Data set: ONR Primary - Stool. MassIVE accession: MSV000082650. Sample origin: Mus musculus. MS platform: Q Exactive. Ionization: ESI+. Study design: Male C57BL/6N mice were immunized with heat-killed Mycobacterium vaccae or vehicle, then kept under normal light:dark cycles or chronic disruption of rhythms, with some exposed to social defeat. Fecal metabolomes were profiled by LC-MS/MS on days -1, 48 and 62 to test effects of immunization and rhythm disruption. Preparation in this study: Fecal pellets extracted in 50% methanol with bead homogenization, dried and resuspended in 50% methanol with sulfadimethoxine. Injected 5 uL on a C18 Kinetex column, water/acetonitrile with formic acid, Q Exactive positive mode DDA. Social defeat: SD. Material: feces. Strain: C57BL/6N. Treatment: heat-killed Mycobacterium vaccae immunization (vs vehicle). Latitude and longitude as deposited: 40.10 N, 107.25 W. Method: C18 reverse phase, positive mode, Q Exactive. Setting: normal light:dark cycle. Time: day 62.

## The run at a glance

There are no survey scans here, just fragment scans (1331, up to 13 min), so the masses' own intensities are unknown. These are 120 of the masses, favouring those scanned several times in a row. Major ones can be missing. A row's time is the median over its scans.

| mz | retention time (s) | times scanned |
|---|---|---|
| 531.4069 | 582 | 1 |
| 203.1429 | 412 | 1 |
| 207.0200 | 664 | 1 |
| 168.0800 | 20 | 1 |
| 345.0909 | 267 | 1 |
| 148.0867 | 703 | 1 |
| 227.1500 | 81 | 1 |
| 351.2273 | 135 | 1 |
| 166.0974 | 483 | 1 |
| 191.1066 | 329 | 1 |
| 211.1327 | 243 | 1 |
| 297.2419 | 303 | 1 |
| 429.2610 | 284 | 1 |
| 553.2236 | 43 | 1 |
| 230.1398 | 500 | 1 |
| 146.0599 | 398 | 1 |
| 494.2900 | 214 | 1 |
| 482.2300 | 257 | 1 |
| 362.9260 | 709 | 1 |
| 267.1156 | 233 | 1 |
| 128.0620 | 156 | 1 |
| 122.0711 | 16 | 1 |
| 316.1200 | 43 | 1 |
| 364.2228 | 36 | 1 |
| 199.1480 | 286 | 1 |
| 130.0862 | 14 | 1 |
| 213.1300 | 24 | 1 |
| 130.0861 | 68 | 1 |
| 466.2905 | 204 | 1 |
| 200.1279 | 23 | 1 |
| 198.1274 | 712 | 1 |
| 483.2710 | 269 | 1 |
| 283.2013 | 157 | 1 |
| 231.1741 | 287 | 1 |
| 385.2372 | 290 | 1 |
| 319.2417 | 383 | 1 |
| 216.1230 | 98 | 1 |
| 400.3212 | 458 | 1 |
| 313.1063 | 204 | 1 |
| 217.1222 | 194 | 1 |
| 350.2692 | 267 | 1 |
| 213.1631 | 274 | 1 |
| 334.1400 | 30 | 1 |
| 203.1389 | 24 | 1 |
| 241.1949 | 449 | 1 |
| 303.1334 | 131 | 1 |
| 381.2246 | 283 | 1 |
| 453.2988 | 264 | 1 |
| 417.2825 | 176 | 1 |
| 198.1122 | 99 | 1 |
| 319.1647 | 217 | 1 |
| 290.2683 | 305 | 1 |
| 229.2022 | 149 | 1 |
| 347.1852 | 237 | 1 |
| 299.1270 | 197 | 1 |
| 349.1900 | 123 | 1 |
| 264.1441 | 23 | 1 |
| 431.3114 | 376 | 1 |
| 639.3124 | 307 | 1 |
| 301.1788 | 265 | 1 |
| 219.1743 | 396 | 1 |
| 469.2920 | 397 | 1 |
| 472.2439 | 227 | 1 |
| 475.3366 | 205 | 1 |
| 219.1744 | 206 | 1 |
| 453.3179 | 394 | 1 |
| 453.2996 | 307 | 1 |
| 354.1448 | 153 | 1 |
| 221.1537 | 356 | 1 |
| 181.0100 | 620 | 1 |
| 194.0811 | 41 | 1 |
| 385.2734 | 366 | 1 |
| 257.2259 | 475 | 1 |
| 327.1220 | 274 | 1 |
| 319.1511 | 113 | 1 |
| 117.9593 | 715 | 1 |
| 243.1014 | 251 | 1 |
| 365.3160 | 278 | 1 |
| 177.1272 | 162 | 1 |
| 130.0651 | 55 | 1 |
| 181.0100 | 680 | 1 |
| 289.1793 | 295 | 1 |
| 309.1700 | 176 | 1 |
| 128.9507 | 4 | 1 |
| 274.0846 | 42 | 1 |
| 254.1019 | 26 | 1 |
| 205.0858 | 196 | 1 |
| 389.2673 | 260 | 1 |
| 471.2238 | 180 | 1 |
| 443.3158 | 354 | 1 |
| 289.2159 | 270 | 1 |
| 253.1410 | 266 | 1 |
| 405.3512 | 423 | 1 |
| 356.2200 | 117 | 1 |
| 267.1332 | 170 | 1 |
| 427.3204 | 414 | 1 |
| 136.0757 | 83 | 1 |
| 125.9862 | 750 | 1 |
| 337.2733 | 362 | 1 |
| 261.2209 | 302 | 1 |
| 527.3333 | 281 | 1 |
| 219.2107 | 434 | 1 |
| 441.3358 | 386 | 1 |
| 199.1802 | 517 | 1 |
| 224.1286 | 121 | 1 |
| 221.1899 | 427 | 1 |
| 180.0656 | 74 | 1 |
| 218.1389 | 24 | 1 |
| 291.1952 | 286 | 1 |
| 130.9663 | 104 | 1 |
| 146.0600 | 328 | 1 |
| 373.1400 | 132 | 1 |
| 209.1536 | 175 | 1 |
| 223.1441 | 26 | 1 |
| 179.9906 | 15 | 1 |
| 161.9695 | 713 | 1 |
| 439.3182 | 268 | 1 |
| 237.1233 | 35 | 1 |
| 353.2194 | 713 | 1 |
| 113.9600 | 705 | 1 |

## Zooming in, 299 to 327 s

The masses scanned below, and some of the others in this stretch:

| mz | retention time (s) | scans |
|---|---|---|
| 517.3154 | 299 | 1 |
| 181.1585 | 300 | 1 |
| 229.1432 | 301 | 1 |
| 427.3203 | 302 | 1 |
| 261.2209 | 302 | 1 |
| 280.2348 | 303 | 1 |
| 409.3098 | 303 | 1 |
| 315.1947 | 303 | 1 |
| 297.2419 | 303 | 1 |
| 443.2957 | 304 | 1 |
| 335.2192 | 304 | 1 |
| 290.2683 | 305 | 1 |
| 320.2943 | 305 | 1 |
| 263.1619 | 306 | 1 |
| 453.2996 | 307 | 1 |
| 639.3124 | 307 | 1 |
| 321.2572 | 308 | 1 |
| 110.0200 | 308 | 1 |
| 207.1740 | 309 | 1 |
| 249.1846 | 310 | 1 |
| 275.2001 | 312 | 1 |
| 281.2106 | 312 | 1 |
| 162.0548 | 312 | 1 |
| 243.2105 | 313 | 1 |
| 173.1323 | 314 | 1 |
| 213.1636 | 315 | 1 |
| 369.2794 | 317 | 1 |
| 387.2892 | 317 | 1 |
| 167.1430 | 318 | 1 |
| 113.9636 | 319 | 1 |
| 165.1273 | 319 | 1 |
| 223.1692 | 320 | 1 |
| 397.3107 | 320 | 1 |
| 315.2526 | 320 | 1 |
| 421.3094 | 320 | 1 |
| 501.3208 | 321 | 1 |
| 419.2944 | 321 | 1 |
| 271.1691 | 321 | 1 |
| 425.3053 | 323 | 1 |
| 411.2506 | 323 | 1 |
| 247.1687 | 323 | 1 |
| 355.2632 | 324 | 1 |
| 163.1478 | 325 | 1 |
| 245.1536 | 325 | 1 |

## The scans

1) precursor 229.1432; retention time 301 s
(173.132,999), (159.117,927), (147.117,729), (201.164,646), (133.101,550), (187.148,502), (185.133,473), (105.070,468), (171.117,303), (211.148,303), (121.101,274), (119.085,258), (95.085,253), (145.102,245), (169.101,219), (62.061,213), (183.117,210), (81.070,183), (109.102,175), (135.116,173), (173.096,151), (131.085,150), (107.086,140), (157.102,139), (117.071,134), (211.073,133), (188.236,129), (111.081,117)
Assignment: Assigned product ions: 147.117 C11H15+, 133.101 C10H13+, 105.070 C8H9+. Likely formula C12H20O4 ([M+H]+, ion C12H21O4+).

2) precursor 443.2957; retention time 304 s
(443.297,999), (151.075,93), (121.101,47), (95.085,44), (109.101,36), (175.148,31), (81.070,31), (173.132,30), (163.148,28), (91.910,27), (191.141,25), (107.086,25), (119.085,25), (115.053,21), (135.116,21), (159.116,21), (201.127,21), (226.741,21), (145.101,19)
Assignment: By mass alone: 173.132 C13H17+, 121.101 C9H13+, 109.101 C8H13+, 95.085 C7H11+, 81.070 C6H9+. Tentative formulas, best first: C22H44NaO7+, score 0.20; C31H39O2+, score 0.13. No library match.

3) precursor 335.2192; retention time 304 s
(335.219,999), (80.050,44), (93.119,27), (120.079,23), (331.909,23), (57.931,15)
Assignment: Best ion formula, uncertain: C18H32NaO4+. Another ion of the same compound would help confirm this.

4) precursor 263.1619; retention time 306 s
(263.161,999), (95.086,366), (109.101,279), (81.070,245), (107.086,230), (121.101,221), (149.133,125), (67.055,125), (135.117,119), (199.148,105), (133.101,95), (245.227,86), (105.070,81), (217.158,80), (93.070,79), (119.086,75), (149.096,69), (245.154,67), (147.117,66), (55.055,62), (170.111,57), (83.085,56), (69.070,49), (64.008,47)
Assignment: Best ion formula, uncertain: C14H24NaO3+. This scan alone may not settle the call. Estimated probability 0.70.

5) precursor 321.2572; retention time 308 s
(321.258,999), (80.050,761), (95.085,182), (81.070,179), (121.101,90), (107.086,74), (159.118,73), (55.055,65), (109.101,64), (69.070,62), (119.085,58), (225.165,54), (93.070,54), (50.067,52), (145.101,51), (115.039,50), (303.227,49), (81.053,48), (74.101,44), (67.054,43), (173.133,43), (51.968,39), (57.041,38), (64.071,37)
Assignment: Best ion formula, uncertain: C24H33+. This scan alone may not settle the call.

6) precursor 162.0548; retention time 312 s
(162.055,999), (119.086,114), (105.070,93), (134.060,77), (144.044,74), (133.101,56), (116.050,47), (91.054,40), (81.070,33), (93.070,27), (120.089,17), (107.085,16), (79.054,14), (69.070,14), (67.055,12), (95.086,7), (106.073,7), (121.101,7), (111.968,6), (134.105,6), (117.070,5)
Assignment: Losses from the precursor: H2O to 144.044, CO to 134.060, CH2O2 to 116.050. Fragments: 144.044 C9H6NO+, 134.060 C8H8NO+, 116.050 C8H6N+, 91.054 C7H7+, 79.054 C6H7+. Likely formula C9H7NO2 ([M+H]+, ion C9H8NO2+).

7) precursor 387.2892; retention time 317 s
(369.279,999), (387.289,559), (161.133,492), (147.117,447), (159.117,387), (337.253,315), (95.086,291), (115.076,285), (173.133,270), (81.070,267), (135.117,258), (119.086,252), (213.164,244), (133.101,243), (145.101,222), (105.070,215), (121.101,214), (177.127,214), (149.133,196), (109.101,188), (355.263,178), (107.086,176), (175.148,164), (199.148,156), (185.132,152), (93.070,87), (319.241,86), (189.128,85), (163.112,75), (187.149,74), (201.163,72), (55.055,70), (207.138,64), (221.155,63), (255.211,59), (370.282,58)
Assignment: Peaks explained: 369.279 C25H37O2+, 337.253 C24H33O+, 161.133 C12H17+, 159.117 C12H15+, 147.117 C11H15+, 95.086 C7H11+. The ion is C25H39O3+. Estimated probability 1.00. Class: Steroids and steroid derivatives.

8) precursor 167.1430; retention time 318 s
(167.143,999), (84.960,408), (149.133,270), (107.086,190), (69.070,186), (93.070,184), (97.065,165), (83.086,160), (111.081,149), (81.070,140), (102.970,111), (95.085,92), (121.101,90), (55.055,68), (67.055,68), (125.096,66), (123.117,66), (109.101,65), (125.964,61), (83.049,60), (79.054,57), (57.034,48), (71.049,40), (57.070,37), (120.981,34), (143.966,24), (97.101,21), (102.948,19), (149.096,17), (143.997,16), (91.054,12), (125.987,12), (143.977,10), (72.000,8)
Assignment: Losses from the precursor: H2O to 149.133, C3H6 to 125.096, C2H6O to 121.101, C4H8 to 111.081. Fragment formulas: 149.133 C11H17+, 107.086 C8H11+, 69.070 C5H9+. The ion is C11H19O+. Estimated probability 1.00.

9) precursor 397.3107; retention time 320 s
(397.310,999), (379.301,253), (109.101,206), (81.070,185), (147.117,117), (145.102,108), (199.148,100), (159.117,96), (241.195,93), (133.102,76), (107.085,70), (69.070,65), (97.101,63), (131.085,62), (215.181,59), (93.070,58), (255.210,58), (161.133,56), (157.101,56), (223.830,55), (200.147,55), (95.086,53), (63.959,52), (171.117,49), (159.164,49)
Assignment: Assigned product ions: 379.301 C27H39O+, 109.101 C8H13+. The ion is C27H41O2+. Estimated probability 0.92. Class: Steroids and steroid derivatives.

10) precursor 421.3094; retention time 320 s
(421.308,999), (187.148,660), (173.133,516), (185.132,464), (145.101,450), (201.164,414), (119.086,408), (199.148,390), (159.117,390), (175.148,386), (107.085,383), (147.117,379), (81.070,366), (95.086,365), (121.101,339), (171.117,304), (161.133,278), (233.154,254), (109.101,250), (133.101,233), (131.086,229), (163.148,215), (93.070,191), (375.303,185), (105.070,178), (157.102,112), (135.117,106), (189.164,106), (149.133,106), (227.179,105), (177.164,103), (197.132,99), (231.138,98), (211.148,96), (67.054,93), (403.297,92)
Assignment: Peaks explained: 187.148 C14H19+, 173.133 C13H17+. The ion is C29H41O2+. Estimated probability 0.99.

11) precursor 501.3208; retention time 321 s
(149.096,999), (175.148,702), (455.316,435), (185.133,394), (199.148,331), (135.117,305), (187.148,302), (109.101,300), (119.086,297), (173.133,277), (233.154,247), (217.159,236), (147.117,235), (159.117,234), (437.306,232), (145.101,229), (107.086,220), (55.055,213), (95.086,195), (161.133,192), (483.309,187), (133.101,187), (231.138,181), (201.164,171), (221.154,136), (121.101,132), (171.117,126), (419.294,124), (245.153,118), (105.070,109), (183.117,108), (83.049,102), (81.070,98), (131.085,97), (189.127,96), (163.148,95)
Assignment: Assigned ions: 199.148 C15H19+, 187.148 C14H19+, 185.133 C14H17+, 175.148 C13H19+, 135.117 C10H15+, 109.101 C8H13+. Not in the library, but it fragments like ilexgeninA (CC1CCC2(C(=O)O)CCC3(C)C(=CCC4C5(C)CCC(O)C(C)(C(=O)O)C5CCC43C)C2C1(C)O) offset by -2.0157 = -H2. (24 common, 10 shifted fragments) So [M+H]+ of C30H44O6. The scaffold is a hypothesis.

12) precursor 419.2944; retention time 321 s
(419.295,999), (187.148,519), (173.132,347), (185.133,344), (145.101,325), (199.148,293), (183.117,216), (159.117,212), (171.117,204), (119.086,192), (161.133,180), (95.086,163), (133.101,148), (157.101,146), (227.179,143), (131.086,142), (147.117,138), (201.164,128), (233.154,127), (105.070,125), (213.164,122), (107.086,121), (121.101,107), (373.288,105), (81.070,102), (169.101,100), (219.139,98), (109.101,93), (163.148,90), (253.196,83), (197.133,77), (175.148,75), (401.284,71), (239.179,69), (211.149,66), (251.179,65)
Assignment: Assigned product ions: 199.148 C15H19+, 187.148 C14H19+, 185.133 C14H17+, 183.117 C14H15+, 173.132 C13H17+, 145.101 C11H13+. The ion is C29H39O2+. Estimated probability 0.91.

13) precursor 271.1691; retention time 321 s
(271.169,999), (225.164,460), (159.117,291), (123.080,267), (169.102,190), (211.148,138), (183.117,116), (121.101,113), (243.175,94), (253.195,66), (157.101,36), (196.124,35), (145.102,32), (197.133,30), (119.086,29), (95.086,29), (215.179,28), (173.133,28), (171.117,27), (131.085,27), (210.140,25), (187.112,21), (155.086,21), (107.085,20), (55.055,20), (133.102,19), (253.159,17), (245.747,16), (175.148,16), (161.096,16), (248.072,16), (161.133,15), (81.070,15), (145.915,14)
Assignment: Assigned product ions: 225.164 C17H21+, 159.117 C12H15+, 123.080 C8H11O+. The ion is C18H23O2+. Estimated probability 0.98.

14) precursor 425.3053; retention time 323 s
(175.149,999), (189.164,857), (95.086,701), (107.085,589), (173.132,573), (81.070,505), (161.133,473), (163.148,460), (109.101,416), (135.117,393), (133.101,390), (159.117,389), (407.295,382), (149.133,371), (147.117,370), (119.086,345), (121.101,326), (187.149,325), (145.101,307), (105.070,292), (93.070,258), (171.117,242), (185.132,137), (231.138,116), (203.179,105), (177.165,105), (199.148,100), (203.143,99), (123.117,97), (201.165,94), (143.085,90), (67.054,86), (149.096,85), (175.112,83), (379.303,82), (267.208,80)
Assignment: Assigned ions: 189.164 C14H21+, 175.149 C13H19+. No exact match. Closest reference: a known compound, CC(=CCCC(C)C1CCC2(C)C3=CCC4C(C)(C)C(=O)CCC4(C)C3CCC12C)C(=O)O ([M+H]+ 455.3520), shifted by -30.0470 (-C2H6). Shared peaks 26, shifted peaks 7. Likely C28H40O3, observed as [M+H]+. The link is tentative.

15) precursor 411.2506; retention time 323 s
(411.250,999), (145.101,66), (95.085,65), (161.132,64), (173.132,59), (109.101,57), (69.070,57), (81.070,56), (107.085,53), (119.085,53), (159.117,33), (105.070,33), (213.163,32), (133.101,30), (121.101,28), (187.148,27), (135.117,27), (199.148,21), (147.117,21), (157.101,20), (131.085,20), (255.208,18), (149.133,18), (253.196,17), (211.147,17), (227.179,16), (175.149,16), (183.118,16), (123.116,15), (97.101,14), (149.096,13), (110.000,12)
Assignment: Likely formula C24H36O4 ([M+Na]+, ion C24H36NaO4+). Estimated probability 0.72.

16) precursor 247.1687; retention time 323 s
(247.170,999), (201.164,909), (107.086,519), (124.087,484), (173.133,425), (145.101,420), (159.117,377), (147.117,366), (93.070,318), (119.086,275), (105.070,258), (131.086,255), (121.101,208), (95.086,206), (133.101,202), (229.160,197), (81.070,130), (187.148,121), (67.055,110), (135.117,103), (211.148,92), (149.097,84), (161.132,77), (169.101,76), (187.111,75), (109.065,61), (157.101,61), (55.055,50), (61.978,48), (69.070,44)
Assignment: Losses from the precursor: 2 H2O to 211.148, CH2O2 to 201.164, C2H4O2 to 187.148. The ion is C16H23O2+. This scan alone may not settle the call. Estimated probability 0.96.

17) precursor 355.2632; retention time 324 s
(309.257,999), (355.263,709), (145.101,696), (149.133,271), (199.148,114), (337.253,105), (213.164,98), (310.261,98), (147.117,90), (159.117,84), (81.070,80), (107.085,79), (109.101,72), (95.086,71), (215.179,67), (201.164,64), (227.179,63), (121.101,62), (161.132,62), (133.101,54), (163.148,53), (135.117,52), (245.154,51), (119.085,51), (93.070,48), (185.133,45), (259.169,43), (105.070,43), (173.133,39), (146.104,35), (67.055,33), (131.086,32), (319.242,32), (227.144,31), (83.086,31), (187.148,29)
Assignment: Assigned product ions: 309.257 C23H33+, 149.133 C11H17+, 145.101 C11H13+. The ion is C24H35O2+. Estimated probability 1.00. Class: Steroids and steroid derivatives.

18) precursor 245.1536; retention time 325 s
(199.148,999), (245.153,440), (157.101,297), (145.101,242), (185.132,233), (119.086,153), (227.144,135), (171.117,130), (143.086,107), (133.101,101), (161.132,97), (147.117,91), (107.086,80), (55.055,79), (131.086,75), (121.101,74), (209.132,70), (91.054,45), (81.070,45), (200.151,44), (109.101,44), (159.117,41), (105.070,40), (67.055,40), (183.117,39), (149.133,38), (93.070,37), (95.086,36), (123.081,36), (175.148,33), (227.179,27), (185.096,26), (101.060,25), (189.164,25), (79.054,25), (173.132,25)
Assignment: Assigned ions: 199.148 C15H19+, 157.101 C12H13+, 145.101 C11H13+. Likely formula C16H20O2 ([M+H]+, ion C16H21O2+). Estimated probability 0.72.
Candidates for C16H20O2 [M+H]+, with the chance of each: Fenestrel, CCC1C(c2ccccc2)=CCC(C(=O)O)C1C, p=0.18 | not listed, p=0.82

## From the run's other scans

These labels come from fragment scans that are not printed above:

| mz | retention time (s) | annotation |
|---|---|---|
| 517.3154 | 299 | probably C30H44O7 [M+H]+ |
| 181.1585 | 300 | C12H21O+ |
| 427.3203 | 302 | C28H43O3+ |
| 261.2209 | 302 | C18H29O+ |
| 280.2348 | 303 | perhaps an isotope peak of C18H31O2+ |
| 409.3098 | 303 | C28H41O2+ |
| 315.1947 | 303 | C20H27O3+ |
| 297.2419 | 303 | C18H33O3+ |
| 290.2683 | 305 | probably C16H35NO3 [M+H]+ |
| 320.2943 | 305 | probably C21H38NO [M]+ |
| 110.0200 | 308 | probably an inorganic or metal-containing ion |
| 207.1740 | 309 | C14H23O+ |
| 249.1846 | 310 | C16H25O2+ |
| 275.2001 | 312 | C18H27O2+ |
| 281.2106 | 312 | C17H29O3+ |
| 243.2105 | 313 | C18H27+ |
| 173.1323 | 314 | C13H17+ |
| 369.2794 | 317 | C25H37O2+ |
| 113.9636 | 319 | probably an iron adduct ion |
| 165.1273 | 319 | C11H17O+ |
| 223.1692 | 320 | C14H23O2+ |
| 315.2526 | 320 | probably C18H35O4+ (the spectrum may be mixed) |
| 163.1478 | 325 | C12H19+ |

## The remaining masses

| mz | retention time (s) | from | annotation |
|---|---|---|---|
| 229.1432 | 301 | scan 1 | probably C12H20O4 [M+H]+ |
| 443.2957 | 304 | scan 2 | unknown |
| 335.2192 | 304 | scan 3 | tentatively C18H32NaO4+ |
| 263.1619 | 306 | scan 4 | tentatively C14H24NaO3+ |
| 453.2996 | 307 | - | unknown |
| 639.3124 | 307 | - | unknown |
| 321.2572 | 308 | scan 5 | tentatively C24H33+ |
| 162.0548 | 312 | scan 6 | probably C9H7NO2 [M+H]+ |
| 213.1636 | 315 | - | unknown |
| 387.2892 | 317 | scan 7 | C25H39O3+ |
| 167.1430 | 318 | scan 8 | C11H19O+ |
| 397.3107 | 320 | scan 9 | C27H41O2+ |
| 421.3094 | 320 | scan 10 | C29H41O2+ |
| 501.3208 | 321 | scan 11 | probably C30H44O6 [M+H]+ |
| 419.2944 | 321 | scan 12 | C29H39O2+ |
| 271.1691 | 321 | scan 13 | C18H23O2+ |
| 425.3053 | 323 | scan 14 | probably C28H40O3 [M+H]+ |
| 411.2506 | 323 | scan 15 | probably C24H36O4 [M+Na]+ |
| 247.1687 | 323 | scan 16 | probably C16H23O2+ |
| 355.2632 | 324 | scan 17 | C24H35O2+ |
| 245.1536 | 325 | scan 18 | probably C16H20O2 [M+H]+ |